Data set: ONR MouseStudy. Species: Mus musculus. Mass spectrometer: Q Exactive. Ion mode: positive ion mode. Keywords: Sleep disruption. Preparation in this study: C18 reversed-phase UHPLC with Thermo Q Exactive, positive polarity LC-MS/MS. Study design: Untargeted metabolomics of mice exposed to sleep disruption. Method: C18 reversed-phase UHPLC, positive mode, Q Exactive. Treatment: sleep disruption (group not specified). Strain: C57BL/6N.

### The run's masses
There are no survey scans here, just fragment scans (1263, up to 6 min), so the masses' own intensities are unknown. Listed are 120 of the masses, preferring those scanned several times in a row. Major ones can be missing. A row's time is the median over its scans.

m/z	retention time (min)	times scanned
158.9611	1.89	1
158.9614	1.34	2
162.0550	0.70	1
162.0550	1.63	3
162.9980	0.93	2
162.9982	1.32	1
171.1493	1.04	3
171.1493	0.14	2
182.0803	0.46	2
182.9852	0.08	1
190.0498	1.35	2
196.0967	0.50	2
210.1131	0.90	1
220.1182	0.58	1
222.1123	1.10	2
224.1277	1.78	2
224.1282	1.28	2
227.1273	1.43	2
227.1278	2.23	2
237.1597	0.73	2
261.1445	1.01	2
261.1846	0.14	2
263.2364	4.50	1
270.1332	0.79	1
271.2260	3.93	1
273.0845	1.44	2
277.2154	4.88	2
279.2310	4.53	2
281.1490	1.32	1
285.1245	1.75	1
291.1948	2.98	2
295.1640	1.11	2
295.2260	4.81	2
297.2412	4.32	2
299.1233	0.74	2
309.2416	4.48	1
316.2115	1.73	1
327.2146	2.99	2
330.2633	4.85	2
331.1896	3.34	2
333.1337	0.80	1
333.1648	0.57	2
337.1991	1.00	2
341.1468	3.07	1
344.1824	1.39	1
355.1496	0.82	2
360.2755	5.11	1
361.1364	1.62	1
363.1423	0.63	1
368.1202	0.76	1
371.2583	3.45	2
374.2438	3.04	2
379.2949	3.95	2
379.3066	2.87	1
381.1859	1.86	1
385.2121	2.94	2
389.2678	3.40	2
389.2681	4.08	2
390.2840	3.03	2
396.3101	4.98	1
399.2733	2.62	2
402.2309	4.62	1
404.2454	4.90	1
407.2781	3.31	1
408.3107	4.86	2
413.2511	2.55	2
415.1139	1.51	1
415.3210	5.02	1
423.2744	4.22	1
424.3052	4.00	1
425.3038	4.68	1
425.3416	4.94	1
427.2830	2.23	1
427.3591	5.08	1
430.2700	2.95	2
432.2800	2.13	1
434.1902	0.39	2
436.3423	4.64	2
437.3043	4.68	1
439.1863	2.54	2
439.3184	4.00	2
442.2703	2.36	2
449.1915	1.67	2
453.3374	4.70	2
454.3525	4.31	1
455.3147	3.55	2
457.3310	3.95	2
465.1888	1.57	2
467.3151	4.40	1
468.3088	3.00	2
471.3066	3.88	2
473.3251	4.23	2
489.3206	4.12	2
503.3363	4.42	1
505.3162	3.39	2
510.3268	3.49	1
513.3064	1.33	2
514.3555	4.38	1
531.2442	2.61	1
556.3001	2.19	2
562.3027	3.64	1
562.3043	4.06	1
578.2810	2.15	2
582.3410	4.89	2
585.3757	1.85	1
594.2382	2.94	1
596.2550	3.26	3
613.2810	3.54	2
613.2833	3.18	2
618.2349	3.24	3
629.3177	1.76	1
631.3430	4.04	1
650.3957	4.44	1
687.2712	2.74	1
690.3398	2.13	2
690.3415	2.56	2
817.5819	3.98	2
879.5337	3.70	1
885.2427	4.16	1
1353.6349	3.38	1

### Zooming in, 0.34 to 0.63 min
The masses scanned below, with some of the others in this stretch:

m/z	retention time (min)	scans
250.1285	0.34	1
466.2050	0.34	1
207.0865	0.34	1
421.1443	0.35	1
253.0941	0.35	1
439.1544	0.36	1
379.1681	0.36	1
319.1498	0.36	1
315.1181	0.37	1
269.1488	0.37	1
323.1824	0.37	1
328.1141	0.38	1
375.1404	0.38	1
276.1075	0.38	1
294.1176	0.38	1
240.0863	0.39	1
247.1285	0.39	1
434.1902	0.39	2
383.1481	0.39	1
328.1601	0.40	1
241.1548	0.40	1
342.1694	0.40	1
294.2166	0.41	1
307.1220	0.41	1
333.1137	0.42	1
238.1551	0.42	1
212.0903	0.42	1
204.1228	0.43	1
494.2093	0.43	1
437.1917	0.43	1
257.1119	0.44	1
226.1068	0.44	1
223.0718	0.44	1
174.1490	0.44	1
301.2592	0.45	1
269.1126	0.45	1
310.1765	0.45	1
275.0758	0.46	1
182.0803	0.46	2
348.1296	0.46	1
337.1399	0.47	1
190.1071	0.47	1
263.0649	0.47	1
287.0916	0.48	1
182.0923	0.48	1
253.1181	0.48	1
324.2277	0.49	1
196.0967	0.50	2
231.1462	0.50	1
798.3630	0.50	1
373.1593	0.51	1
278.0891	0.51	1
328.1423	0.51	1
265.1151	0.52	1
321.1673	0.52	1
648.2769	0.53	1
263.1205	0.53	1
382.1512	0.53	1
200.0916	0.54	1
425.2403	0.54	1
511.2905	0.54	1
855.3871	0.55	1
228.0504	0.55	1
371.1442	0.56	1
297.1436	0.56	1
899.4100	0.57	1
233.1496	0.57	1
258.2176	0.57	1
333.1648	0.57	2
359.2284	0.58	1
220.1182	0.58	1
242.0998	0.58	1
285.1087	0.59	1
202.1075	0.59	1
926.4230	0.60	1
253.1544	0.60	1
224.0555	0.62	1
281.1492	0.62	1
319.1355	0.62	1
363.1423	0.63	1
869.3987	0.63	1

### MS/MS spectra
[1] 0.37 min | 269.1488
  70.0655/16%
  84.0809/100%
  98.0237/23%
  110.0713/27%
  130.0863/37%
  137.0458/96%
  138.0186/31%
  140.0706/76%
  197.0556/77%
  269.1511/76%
Low-mass fragments fit 98.0237 C4H4NO2+, 84.0809 C5H10N+, 70.0655 C4H8N+.

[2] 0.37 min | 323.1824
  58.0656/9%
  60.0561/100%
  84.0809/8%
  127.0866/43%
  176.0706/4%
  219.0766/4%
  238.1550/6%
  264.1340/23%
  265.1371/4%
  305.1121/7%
Tentative composition C14H23N6O3+. Estimated probability 0.58.
Fragment ions:
m/z 58.0656 C3H8N+
m/z 84.0809 C5H10N+
m/z 127.0866 C6H11N2O+
m/z 219.0766 C11H11N2O3+
m/z 238.1550 C12H20N3O2+
m/z 264.1340 C13H18N3O3+

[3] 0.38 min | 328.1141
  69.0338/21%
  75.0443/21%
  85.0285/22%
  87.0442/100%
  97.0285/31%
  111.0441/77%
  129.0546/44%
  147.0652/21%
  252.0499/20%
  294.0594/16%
Low-mass fragments fit 87.0442 C4H7O2+, 85.0285 C4H5O2+, 75.0443 C3H7O2+, 69.0338 C4H5O+. Tentative formulas, best first: C13H18N3O7+ 0.38.

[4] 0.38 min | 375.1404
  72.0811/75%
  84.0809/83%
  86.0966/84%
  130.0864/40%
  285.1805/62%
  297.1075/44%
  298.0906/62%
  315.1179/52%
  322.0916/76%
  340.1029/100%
Neutral losses: H2O + NH3 to 340.1029. Tentative formulas, best first: C15H23N2O9+ 0.64; C16H27N2O4S2+ 0.20. Top candidate: [M+H]+ of C15H22N2O9. Under C15H23N2O9+: peaks explained: 340.1029 C15H18NO8+, 322.0916 C15H16NO7+, 315.1179 C13H19N2O7+, 298.0906 C13H16NO7+, 297.1075 C13H17N2O6+, 130.0864 C6H12NO2+, 86.0966 C5H12N+, 84.0809 C5H10N+, 72.0811 C4H10N+.

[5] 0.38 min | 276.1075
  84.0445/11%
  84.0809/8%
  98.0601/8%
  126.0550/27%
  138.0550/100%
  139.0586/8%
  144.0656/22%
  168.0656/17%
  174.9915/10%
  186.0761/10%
[M+H-H2O]+ of C11H19NO8, probably N-Acetylmuramic Acid, CC(=O)NC1C(O)OC(CO)C(O)C1OC(C)C(=O)O. Estimated probability 0.74. Class: Organooxygen compounds.
Fragment ions:
m/z 84.0445 C4H6NO+
m/z 84.0809 C5H10N+
m/z 98.0601 C5H8NO+
m/z 126.0550 C6H8NO2+
m/z 138.0550 C7H8NO2+
m/z 144.0656 C6H10NO3+
m/z 168.0656 C8H10NO3+
m/z 186.0761 C8H12NO4+
Possible structures (probability):
N-Acetylmuramic Acid, CC(=O)NC1C(O)OC(CO)C(O)C1OC(C)C(=O)O as [M+H-H2O]+: 0.74
CC(O)=NC1C2OCC(O2)C(O)C1OC(C)C(=O)O as [M+H]+: 0.13
something else: 0.13

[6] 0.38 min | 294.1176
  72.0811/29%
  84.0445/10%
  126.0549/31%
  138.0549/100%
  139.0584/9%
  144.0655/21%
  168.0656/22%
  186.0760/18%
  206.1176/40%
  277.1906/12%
Elutes with scan 5, and together they fit one molecule, C11H19NO8, as [M+H-H2O]+ there and [M+H]+ here. [M+H]+ of C11H19NO8; best candidate, uncertain: N-Acetylmuramic Acid, CC(=O)NC1C(O)OC(CO)C(O)C1OC(C)C(=O)O. Estimated probability 0.59. Class: Organooxygen compounds.
Fragment ions:
m/z 72.0811 C4H10N+
m/z 84.0445 C4H6NO+
m/z 126.0549 C6H8NO2+
m/z 138.0549 C7H8NO2+
m/z 144.0655 C6H10NO3+
m/z 168.0656 C8H10NO3+
m/z 186.0760 C8H12NO4+
Possible structures for C11H19NO8 [M+H]+ (probability):
N-Acetylmuramic Acid, CC(=O)NC1C(O)OC(CO)C(O)C1OC(C)C(=O)O: 0.66
something else: 0.34

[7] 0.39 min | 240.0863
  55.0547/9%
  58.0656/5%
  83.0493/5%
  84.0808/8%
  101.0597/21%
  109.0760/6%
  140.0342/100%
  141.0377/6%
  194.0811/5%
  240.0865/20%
Composition C11H14NO5+; not identified further. Estimated probability 1.00.
Fragment ions:
m/z 55.0547 C4H7+
m/z 58.0656 C3H8N+
m/z 83.0493 C5H7O+
m/z 84.0808 C5H10N+
m/z 101.0597 C5H9O2+
m/z 140.0342 C6H6NO3+
m/z 194.0811 C10H12NO3+
m/z 240.0865 C11H14NO5+ (precursor)

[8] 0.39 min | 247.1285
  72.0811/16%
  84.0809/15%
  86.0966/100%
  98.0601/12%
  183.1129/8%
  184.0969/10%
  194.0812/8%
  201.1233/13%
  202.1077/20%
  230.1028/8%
C10H19N2O5+; most likely C10H18N2O5 as [M+H]+. No structure assigned. Estimated probability 0.93.
Fragment ions:
m/z 72.0811 C4H10N+
m/z 84.0809 C5H10N+
m/z 86.0966 C5H12N+
m/z 98.0601 C5H8NO+
m/z 183.1129 C9H15N2O2+
m/z 184.0969 C9H14NO3+
m/z 194.0812 C10H12NO3+
m/z 201.1233 C9H17N2O3+
m/z 202.1077 C9H16NO4+
m/z 230.1028 C10H16NO5+

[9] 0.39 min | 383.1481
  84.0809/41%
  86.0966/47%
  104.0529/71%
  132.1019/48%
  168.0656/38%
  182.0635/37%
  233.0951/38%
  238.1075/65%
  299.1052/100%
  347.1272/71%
C14H27N2O8S+; most likely C14H26N2O8S as [M+H]+. No structure assigned. Estimated probability 0.86.
Fragment ions:
m/z 84.0809 C5H10N+
m/z 86.0966 C5H12N+
m/z 104.0529 C4H10NS+
m/z 132.1019 C6H14NO2+
m/z 168.0656 C8H10NO3+
m/z 182.0635 C9H12NOS+
m/z 233.0951 C9H17N2O3S+
m/z 238.1075 C12H16NO4+
m/z 299.1052 C13H19N2O4S+
m/z 347.1272 C14H23N2O6S+
Possible structures for C14H26N2O8S [M+H]+ (probability):
CSCCC(NCC(=O)C(O)C(O)C(O)CO)C(=O)NC(C)C(=O)O (in silico): 0.15
something else: 0.85

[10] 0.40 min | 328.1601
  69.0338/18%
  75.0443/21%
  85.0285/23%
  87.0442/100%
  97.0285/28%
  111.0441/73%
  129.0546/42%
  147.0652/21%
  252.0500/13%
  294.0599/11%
C12H26NO9+; most likely C12H22O9 as [M+NH4]+. No structure assigned. Estimated probability 0.95.
Fragment ions:
m/z 69.0338 C4H5O+
m/z 75.0443 C3H7O2+
m/z 85.0285 C4H5O2+
m/z 87.0442 C4H7O2+
m/z 97.0285 C5H5O2+
m/z 111.0441 C6H7O2+
m/z 129.0546 C6H9O3+
m/z 147.0652 C6H11O4+

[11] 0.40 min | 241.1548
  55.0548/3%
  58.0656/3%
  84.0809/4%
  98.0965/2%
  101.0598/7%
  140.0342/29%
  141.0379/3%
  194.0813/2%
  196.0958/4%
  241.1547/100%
Tentative composition C12H21N2O3+. Estimated probability 0.54.
Fragment ions:
m/z 55.0548 C4H7+
m/z 58.0656 C3H8N+
m/z 84.0809 C5H10N+
m/z 98.0965 C6H12N+
m/z 101.0598 C5H9O2+
m/z 140.0342 C6H6NO3+
m/z 196.0958 C10H14NO3+
m/z 241.1547 C12H21N2O3+ (precursor)

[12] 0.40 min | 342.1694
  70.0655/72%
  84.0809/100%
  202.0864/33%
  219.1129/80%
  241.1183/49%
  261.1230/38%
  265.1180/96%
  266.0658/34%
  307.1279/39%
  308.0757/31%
Likely metal adduct ion. Estimated probability 0.58.

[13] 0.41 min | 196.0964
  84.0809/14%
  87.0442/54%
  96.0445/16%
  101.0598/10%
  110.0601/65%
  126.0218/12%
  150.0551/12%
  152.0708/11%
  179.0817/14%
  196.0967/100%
Composition C10H14NO3+; not identified further. Estimated probability 1.00.
Fragment ions:
m/z 84.0809 C5H10N+
m/z 87.0442 C4H7O2+
m/z 96.0445 C5H6NO+
m/z 101.0598 C5H9O2+
m/z 110.0601 C6H8NO+
m/z 150.0551 C8H8NO2+
m/z 152.0708 C8H10NO2+
m/z 196.0967 C10H14NO3+ (precursor)

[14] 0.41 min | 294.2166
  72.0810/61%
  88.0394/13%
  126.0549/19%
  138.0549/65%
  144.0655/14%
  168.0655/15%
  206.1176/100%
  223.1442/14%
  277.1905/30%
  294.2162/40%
C16H28N3O2+; most likely C16H27N3O2 as [M+H]+. No structure assigned. Estimated probability 0.93.
Fragment ions:
m/z 72.0810 C4H10N+
m/z 88.0394 C3H6NO2+
m/z 126.0549 C6H8NO2+
m/z 138.0549 C7H8NO2+
m/z 206.1176 C12H16NO2+
m/z 223.1442 C12H19N2O2+
m/z 277.1905 C16H25N2O2+
m/z 294.2162 C16H28N3O2+ (precursor)
Possible structures for C16H27N3O2 [M+H]+ (probability):
NCCCCNCCCNC(=O)CCc1ccc(O)cc1 (in silico): 0.17
NCCCNCCCCNC(=O)CCc1ccc(O)cc1 (in silico): 0.05
something else: 0.78

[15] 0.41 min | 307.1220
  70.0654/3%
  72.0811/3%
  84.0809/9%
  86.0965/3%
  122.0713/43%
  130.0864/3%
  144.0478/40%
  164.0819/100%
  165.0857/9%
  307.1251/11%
C14H19N4O2S+; most likely C14H19N4O2S as [M]+. No structure assigned. Estimated probability 0.95. Class: Diazines.
Fragment ions:
m/z 84.0809 C5H10N+
m/z 122.0713 C6H8N3+
m/z 144.0478 C6H10NOS+
m/z 164.0819 C8H10N3O+
m/z 307.1251 C14H19N4O2S+ (precursor)
Possible structures for C14H19N4O2S [M]+ (probability):
CC(=O)Nc1nc(C)ncc1C[n+]1csc(CCO)c1C (in silico): 0.20
CC(=O)OCCc1sc[n+](Cc2cnc(C)nc2N)c1C: 0.09
CC(=O)Nc1ccc(C[n+]2csc(CCO)c2C)c(N)n1: 0.03
something else: 0.68

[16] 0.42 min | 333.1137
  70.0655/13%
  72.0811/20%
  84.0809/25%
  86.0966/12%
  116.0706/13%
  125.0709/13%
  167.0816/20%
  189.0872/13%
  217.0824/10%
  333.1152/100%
Elutes with scan 10, and the two masses fit one molecule, C12H22O9, as [M+NH4]+ there and [M+Na]+ here. Going by this scan only: Low-mass fragments fit 116.0706 C5H10NO2+, 86.0966 C5H12N+, 84.0809 C5H10N+, 72.0811 C4H10N+, 70.0655 C4H8N+. Tentative formulas, best first: C9H21N2O11+ 0.16.

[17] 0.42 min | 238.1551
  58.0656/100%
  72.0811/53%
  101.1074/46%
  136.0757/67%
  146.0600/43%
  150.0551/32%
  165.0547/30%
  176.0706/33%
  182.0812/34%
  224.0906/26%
C12H20N3O2+; most likely C12H19N3O2 as [M+H]+. No structure assigned. Estimated probability 0.89.
Fragment ions:
m/z 58.0656 C3H8N+
m/z 72.0811 C4H10N+
m/z 101.1074 C5H13N2+
m/z 136.0757 C8H10NO+
m/z 146.0600 C9H8NO+
m/z 150.0551 C8H8NO2+

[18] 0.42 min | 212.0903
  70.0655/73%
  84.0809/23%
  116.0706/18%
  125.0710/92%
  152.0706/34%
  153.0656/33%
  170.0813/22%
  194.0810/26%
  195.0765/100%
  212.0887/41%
Composition C10H14NO4+; not identified further. A better scan would help confirm this.

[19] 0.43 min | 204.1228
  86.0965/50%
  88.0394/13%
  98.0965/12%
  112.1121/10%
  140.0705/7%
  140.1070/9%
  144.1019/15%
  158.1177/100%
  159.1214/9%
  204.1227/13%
Composition C9H18NO4+; not identified further. Estimated probability 1.00. Class: Carboxylic acids and derivatives.
Fragment ions:
m/z 86.0965 C5H12N+
m/z 88.0394 C3H6NO2+
m/z 98.0965 C6H12N+
m/z 112.1121 C7H14N+
m/z 140.0705 C7H10NO2+
m/z 140.1070 C8H14NO+
m/z 144.1019 C7H14NO2+
m/z 158.1177 C8H16NO2+
m/z 204.1227 C9H18NO4+ (precursor)

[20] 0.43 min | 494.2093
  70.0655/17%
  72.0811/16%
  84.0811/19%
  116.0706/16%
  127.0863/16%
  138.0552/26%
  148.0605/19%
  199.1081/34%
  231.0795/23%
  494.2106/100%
Low-mass fragments fit 116.0706 C5H10NO2+, 84.0811 C5H10N+, 72.0811 C4H10N+, 70.0655 C4H8N+.

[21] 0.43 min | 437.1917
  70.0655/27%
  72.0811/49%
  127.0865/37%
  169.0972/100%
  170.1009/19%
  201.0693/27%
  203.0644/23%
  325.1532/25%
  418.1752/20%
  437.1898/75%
Low-mass fragments fit 72.0811 C4H10N+, 70.0655 C4H8N+.

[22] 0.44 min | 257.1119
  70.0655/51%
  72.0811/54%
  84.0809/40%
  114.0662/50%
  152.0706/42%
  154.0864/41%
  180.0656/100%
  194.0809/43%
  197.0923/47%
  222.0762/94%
Tentative composition C11H17N2O5+. Estimated probability 0.67.
Fragment ions:
m/z 70.0655 C4H8N+
m/z 72.0811 C4H10N+
m/z 84.0809 C5H10N+
m/z 152.0706 C8H10NO2+
m/z 154.0864 C8H12NO2+
m/z 180.0656 C9H10NO3+
m/z 194.0809 C10H12NO3+
m/z 197.0923 C9H13N2O3+
m/z 222.0762 C11H12NO4+
Possible structures for C11H16N2O5 [M+H]+ (probability):
NC(=O)CCC(NCc1ccc(CO)o1)C(=O)O: 0.10
something else: 0.90

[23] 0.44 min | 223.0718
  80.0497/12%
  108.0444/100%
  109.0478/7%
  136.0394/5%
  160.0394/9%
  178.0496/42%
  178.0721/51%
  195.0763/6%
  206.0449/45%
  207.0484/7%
C10H11N2O4+; most likely C10H10N2O4 as [M+H]+. No structure assigned. Estimated probability 0.71.
Fragment ions:
m/z 80.0497 C5H6N+
m/z 108.0444 C6H6NO+
m/z 136.0394 C7H6NO2+
m/z 160.0394 C9H6NO2+
m/z 178.0496 C9H8NO3+
m/z 195.0763 C9H11N2O3+
m/z 206.0449 C10H8NO4+

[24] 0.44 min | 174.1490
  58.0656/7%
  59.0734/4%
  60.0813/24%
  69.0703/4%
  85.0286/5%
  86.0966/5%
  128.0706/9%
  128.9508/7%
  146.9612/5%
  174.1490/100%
Composition C9H20NO2+; not identified further. Estimated probability 1.00.
Fragment ions:
m/z 58.0656 C3H8N+
m/z 60.0813 C3H10N+
m/z 69.0703 C5H9+
m/z 85.0286 C4H5O2+
m/z 86.0966 C5H12N+
m/z 174.1490 C9H20NO2+ (precursor)

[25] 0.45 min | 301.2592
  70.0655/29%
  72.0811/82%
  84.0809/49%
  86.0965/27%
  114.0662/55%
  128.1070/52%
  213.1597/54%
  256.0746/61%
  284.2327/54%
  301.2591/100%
C15H33N4O2+; most likely C15H32N4O2 as [M+H]+. No structure assigned. Estimated probability 0.97.
Fragment ions:
m/z 70.0655 C4H8N+
m/z 72.0811 C4H10N+
m/z 84.0809 C5H10N+
m/z 86.0965 C5H12N+
m/z 114.0662 C4H8N3O+
m/z 128.1070 C7H14NO+
m/z 213.1597 C11H21N2O2+
m/z 284.2327 C15H30N3O2+
m/z 301.2591 C15H33N4O2+ (precursor)

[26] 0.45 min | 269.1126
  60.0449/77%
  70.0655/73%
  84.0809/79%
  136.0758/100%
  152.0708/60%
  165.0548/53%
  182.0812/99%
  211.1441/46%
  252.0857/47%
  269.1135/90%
Composition C12H17N2O5+; not identified further. Estimated probability 1.00. Class: Carboxylic acids and derivatives.
Fragment ions:
m/z 60.0449 C2H6NO+
m/z 70.0655 C4H8N+
m/z 84.0809 C5H10N+
m/z 136.0758 C8H10NO+
m/z 152.0708 C8H10NO2+
m/z 165.0548 C9H9O3+
m/z 182.0812 C9H12NO3+
m/z 252.0857 C12H14NO5+
m/z 269.1135 C12H17N2O5+ (precursor)

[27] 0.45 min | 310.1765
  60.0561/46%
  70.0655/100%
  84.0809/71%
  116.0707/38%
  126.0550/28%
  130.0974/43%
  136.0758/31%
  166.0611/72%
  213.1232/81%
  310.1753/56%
Tentatively Pro-Pro-Pro, O=C(O)C1CCCN1C(=O)C1CCCN1C(=O)C1CCCN1 or a related isomer (C15H23N3O4, [M+H]+). Estimated probability 0.67. Class: Polypeptides.
Fragment ions:
m/z 70.0655 C4H8N+
m/z 84.0809 C5H10N+
m/z 116.0707 C5H10NO2+
m/z 126.0550 C6H8NO2+
m/z 130.0974 C5H12N3O+
m/z 136.0758 C8H10NO+
m/z 166.0611 C7H8N3O2+
m/z 213.1232 C10H17N2O3+
m/z 310.1753 C15H24N3O4+ (precursor)

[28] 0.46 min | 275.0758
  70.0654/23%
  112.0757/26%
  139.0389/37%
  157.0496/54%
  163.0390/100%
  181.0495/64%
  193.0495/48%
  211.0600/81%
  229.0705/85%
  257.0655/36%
C10H12N4NaO4+; most likely C10H12N4O4 as [M+Na]+. No structure assigned. A better scan would help confirm this. Estimated probability 0.83.
Fragment ions:
m/z 70.0654 C4H8N+
m/z 112.0757 C6H10NO+
m/z 139.0389 C7H7O3+
m/z 157.0496 C7H9O4+
m/z 211.0600 C9H8N4NaO+
m/z 229.0705 C9H10N4NaO2+
m/z 257.0655 C10H10N4NaO3+
Possible structures for C10H12N4O4 [M+Na]+ (probability):
Deoxyinosine, O=c1[nH]cnc2c1ncn2C1CC(O)C(CO)O1: 0.23
something else: 0.77

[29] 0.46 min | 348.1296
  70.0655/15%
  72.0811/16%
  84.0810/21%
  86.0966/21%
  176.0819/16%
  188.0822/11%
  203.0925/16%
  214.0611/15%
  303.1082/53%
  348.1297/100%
Appears at about the same time as scan 27, and together they fit one molecule, C15H23N3O4, as [M+H]+ there and [M+K]+ here. From this scan alone: Tentative composition C14H22NO9+. A better scan would help confirm this. Estimated probability 0.86.
Fragment ions:
m/z 188.0822 C12H12O2+•
m/z 203.0925 C9H15O5+
m/z 214.0611 C13H10O3+•
m/z 303.1082 C13H19O8+
m/z 348.1297 C14H22NO9+ (precursor)

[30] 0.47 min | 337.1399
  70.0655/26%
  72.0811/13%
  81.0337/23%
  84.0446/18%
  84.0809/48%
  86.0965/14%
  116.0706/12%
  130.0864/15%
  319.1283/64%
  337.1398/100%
Tentative composition C16H21N2O6+. A better scan would help confirm this. Estimated probability 0.58.
Fragment ions:
m/z 70.0655 C4H8N+
m/z 72.0811 C4H10N+
m/z 81.0337 C5H5O+
m/z 84.0446 C4H6NO+
m/z 84.0809 C5H10N+
m/z 86.0965 C5H12N+
m/z 116.0706 C5H10NO2+
m/z 130.0864 C6H12NO2+
m/z 319.1283 C16H19N2O5+
m/z 337.1398 C16H21N2O6+ (precursor)

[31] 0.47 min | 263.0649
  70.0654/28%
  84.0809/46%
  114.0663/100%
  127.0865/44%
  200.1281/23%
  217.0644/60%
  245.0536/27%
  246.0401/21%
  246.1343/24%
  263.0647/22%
Neutral losses: H2O to 245.0536. Low-mass fragments fit 84.0809 C5H10N+, 70.0654 C4H8N+.

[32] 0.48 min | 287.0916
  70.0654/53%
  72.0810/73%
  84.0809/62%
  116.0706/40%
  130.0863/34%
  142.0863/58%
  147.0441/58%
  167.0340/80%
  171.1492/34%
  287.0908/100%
Low-mass fragments fit 116.0706 C5H10NO2+, 84.0809 C5H10N+, 72.0810 C4H10N+, 70.0654 C4H8N+.

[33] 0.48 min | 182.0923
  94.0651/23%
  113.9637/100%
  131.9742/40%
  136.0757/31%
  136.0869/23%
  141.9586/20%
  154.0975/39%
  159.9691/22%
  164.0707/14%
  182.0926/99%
Tentative composition C8H12N3O2+. This spectrum alone may not be enough to confirm it.

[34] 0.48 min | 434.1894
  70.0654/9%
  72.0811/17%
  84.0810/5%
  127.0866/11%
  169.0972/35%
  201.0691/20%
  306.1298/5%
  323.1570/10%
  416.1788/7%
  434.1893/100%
C17H32N5O4S2+; most likely C17H31N5O4S2 as [M+H]+. No structure assigned. Estimated probability 0.87. Class: Carboxylic acids and derivatives.
Fragment ions:
m/z 70.0654 C4H8N+
m/z 72.0811 C4H10N+
m/z 84.0810 C5H10N+
m/z 127.0866 C6H11N2O+
m/z 169.0972 C8H13N2O2+
m/z 306.1298 C12H24N3O2S2+
m/z 323.1570 C12H27N4O2S2+
m/z 416.1788 C17H30N5O3S2+
m/z 434.1893 C17H32N5O4S2+ (precursor)

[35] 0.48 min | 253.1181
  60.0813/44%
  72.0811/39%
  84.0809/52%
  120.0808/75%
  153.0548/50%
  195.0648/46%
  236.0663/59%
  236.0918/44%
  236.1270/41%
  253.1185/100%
Likely calcium adduct ion: CaC6H21N4O4+. Estimated probability 0.54.

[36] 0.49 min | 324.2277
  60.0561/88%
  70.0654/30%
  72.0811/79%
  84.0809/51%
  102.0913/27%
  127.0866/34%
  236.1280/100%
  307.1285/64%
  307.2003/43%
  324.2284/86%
C17H30N3O3+; most likely C17H29N3O3 as [M+H]+. No structure assigned. Estimated probability 0.95.
Fragment ions:
m/z 70.0654 C4H8N+
m/z 72.0811 C4H10N+
m/z 84.0809 C5H10N+
m/z 102.0913 C5H12NO+
m/z 127.0866 C6H11N2O+
m/z 236.1280 C13H18NO3+
m/z 307.2003 C17H27N2O3+
m/z 324.2284 C17H30N3O3+ (precursor)

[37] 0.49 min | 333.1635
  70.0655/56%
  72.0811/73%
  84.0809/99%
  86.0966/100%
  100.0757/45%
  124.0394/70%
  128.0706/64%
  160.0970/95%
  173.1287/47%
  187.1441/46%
Low-mass fragments fit 86.0966 C5H12N+, 84.0809 C5H10N+, 72.0811 C4H10N+, 70.0655 C4H8N+. Tentative formulas, best first: C14H25N2O7+ 0.40.

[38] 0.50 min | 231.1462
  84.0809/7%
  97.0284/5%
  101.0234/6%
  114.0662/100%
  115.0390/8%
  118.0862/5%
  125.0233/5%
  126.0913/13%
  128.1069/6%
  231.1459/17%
C9H19N4O3+; most likely C9H18N4O3 as [M+H]+. No structure assigned. Estimated probability 0.86. Class: Carboxylic acids and derivatives. A better scan would help confirm this.
Fragment ions:
m/z 84.0809 C5H10N+
m/z 97.0284 C5H5O2+
m/z 101.0234 C4H5O3+
m/z 114.0662 C4H8N3O+
m/z 115.0390 C5H7O3+
m/z 118.0862 C5H12NO2+
m/z 125.0233 C6H5O3+
m/z 126.0913 C7H12NO+
m/z 128.1069 C7H14NO+
m/z 231.1459 C9H19N4O3+ (precursor)

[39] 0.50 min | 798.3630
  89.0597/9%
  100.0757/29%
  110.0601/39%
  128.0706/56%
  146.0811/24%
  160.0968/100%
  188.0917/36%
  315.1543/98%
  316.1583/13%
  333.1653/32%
Low-mass fragments fit 146.0811 C6H12NO3+, 89.0597 C4H9O2+.

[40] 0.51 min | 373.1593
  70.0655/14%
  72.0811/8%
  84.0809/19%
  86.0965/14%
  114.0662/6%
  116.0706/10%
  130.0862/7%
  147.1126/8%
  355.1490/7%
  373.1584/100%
Tentative composition C14H26N2NaO8+. This ion alone may not settle the call. Estimated probability 0.66.
Fragment ions:
m/z 70.0655 C4H8N+
m/z 72.0811 C4H10N+
m/z 84.0809 C5H10N+
m/z 86.0965 C5H12N+
m/z 116.0706 C5H10NO2+
m/z 130.0862 C6H12NO2+
m/z 147.1126 C6H15N2O2+
m/z 355.1490 C14H24N2NaO7+
m/z 373.1584 C14H26N2NaO8+ (precursor)

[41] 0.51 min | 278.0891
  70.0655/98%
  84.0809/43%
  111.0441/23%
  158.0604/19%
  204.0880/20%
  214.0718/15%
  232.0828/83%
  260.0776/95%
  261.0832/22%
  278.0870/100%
Neutral losses: H2O to 260.0776, CH2O2 to 232.0828, C2H2O3 to 204.0880. Low-mass fragments fit 84.0809 C5H10N+, 70.0655 C4H8N+.

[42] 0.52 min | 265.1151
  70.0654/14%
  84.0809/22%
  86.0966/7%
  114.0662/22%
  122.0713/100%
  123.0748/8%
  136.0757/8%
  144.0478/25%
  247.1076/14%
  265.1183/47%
Composition C11H18N2NaO4+; not identified further. This ion alone may not settle the call. Estimated probability 0.92.
Fragment ions:
m/z 70.0654 C4H8N+
m/z 84.0809 C5H10N+
m/z 86.0966 C5H12N+
m/z 136.0757 C8H10NO+
m/z 265.1183 C11H18N2NaO4+ (precursor)

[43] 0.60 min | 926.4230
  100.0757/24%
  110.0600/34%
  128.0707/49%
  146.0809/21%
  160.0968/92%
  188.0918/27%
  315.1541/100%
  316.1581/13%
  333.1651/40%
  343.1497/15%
Low-mass fragments fit 146.0809 C6H12NO3+.

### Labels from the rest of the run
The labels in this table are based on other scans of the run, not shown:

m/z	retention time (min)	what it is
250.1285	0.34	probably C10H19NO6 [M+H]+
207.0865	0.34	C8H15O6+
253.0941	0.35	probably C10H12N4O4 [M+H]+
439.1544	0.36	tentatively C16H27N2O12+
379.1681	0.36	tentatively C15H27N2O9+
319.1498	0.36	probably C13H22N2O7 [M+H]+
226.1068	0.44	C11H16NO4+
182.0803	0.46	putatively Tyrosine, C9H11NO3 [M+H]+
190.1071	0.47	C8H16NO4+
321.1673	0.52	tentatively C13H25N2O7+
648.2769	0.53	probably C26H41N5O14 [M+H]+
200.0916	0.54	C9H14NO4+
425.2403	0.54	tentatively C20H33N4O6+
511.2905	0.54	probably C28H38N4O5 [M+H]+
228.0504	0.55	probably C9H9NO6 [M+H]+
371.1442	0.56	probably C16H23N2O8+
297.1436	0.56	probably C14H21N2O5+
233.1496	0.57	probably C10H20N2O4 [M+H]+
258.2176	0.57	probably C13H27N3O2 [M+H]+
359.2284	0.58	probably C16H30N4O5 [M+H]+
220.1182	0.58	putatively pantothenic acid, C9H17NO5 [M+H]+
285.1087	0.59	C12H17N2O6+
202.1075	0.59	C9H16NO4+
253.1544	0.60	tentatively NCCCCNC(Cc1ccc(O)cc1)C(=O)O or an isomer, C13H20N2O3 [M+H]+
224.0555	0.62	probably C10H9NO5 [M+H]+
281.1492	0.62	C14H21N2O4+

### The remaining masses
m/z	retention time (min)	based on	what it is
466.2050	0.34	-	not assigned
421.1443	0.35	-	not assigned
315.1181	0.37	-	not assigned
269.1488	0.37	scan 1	not assigned
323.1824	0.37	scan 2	tentatively C14H23N6O3+
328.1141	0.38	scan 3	not assigned
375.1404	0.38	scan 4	not assigned
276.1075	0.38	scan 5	likely N-Acetylmuramic Acid, C11H19NO8 [M+H-H2O]+
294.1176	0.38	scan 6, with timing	probably [M+H]+ of the molecule that gives 276.1075 (likely N-Acetylmuramic Acid)
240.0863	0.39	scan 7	C11H14NO5+
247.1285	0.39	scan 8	probably C10H18N2O5 [M+H]+
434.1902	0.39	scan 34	probably C17H31N5O4S2 [M+H]+
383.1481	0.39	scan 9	probably C14H26N2O8S [M+H]+
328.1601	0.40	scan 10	probably C12H22O9 [M+NH4]+
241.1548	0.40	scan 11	tentatively C12H21N2O3+
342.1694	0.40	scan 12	probably a metal adduct ion
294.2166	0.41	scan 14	probably C16H27N3O2 [M+H]+
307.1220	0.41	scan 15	probably C14H19N4O2S [M]+
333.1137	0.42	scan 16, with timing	probably [M+Na]+ of the molecule that gives 328.1601 (C12H22O9)
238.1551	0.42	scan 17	probably C12H19N3O2 [M+H]+
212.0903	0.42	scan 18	probably C10H14NO4+
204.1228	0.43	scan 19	C9H18NO4+
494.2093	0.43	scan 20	not assigned
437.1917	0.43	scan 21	not assigned
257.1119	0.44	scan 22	tentatively C11H17N2O5+
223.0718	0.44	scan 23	probably C10H10N2O4 [M+H]+
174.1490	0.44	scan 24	C9H20NO2+
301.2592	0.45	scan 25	probably C15H32N4O2 [M+H]+
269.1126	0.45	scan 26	C12H17N2O5+
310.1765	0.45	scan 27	tentatively Pro-Pro-Pro or an isomer, C15H23N3O4 [M+H]+
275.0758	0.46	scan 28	probably C10H12N4O4 [M+Na]+
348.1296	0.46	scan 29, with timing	tentatively C14H22NO9+, though it may just be [M+K]+ of the molecule that gives 310.1765 (tentatively Pro-Pro-Pro or an isomer)
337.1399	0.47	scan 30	tentatively C16H21N2O6+
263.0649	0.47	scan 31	not assigned
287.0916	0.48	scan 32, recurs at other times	not assigned (perhaps background, or a peak's tail)
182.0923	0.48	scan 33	tentatively C8H12N3O2+
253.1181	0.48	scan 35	probably a calcium adduct ion
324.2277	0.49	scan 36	probably C17H29N3O3 [M+H]+
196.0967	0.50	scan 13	C10H14NO3+
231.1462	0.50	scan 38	probably C9H18N4O3 [M+H]+
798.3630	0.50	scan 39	not assigned
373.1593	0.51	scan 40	tentatively C14H26N2NaO8+
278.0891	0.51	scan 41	not assigned
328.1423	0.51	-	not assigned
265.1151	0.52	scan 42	probably C11H18N2NaO4+
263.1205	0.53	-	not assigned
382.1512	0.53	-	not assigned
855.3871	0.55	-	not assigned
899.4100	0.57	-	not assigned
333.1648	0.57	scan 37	not assigned
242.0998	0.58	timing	probably [M+Na]+ of the molecule that gives 220.1182 (putatively pantothenic acid)
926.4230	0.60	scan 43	not assigned
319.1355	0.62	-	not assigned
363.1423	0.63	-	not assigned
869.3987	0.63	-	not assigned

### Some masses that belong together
- At 0.38 min, 2 masses probably come from one molecule, likely N-Acetylmuramic Acid (C11H19NO8): 276.1075 [M+H-H2O]+ and 294.1176 [M+H]+.
- At 0.40 min, 2 masses probably come from one molecule, C12H22O9: 328.1601 [M+NH4]+ and 333.1137 [M+Na]+.
- At 0.58 min, 2 masses probably come from one molecule, putatively pantothenic acid (C9H17NO5): 220.1182 [M+H]+ and 242.0998 [M+Na]+.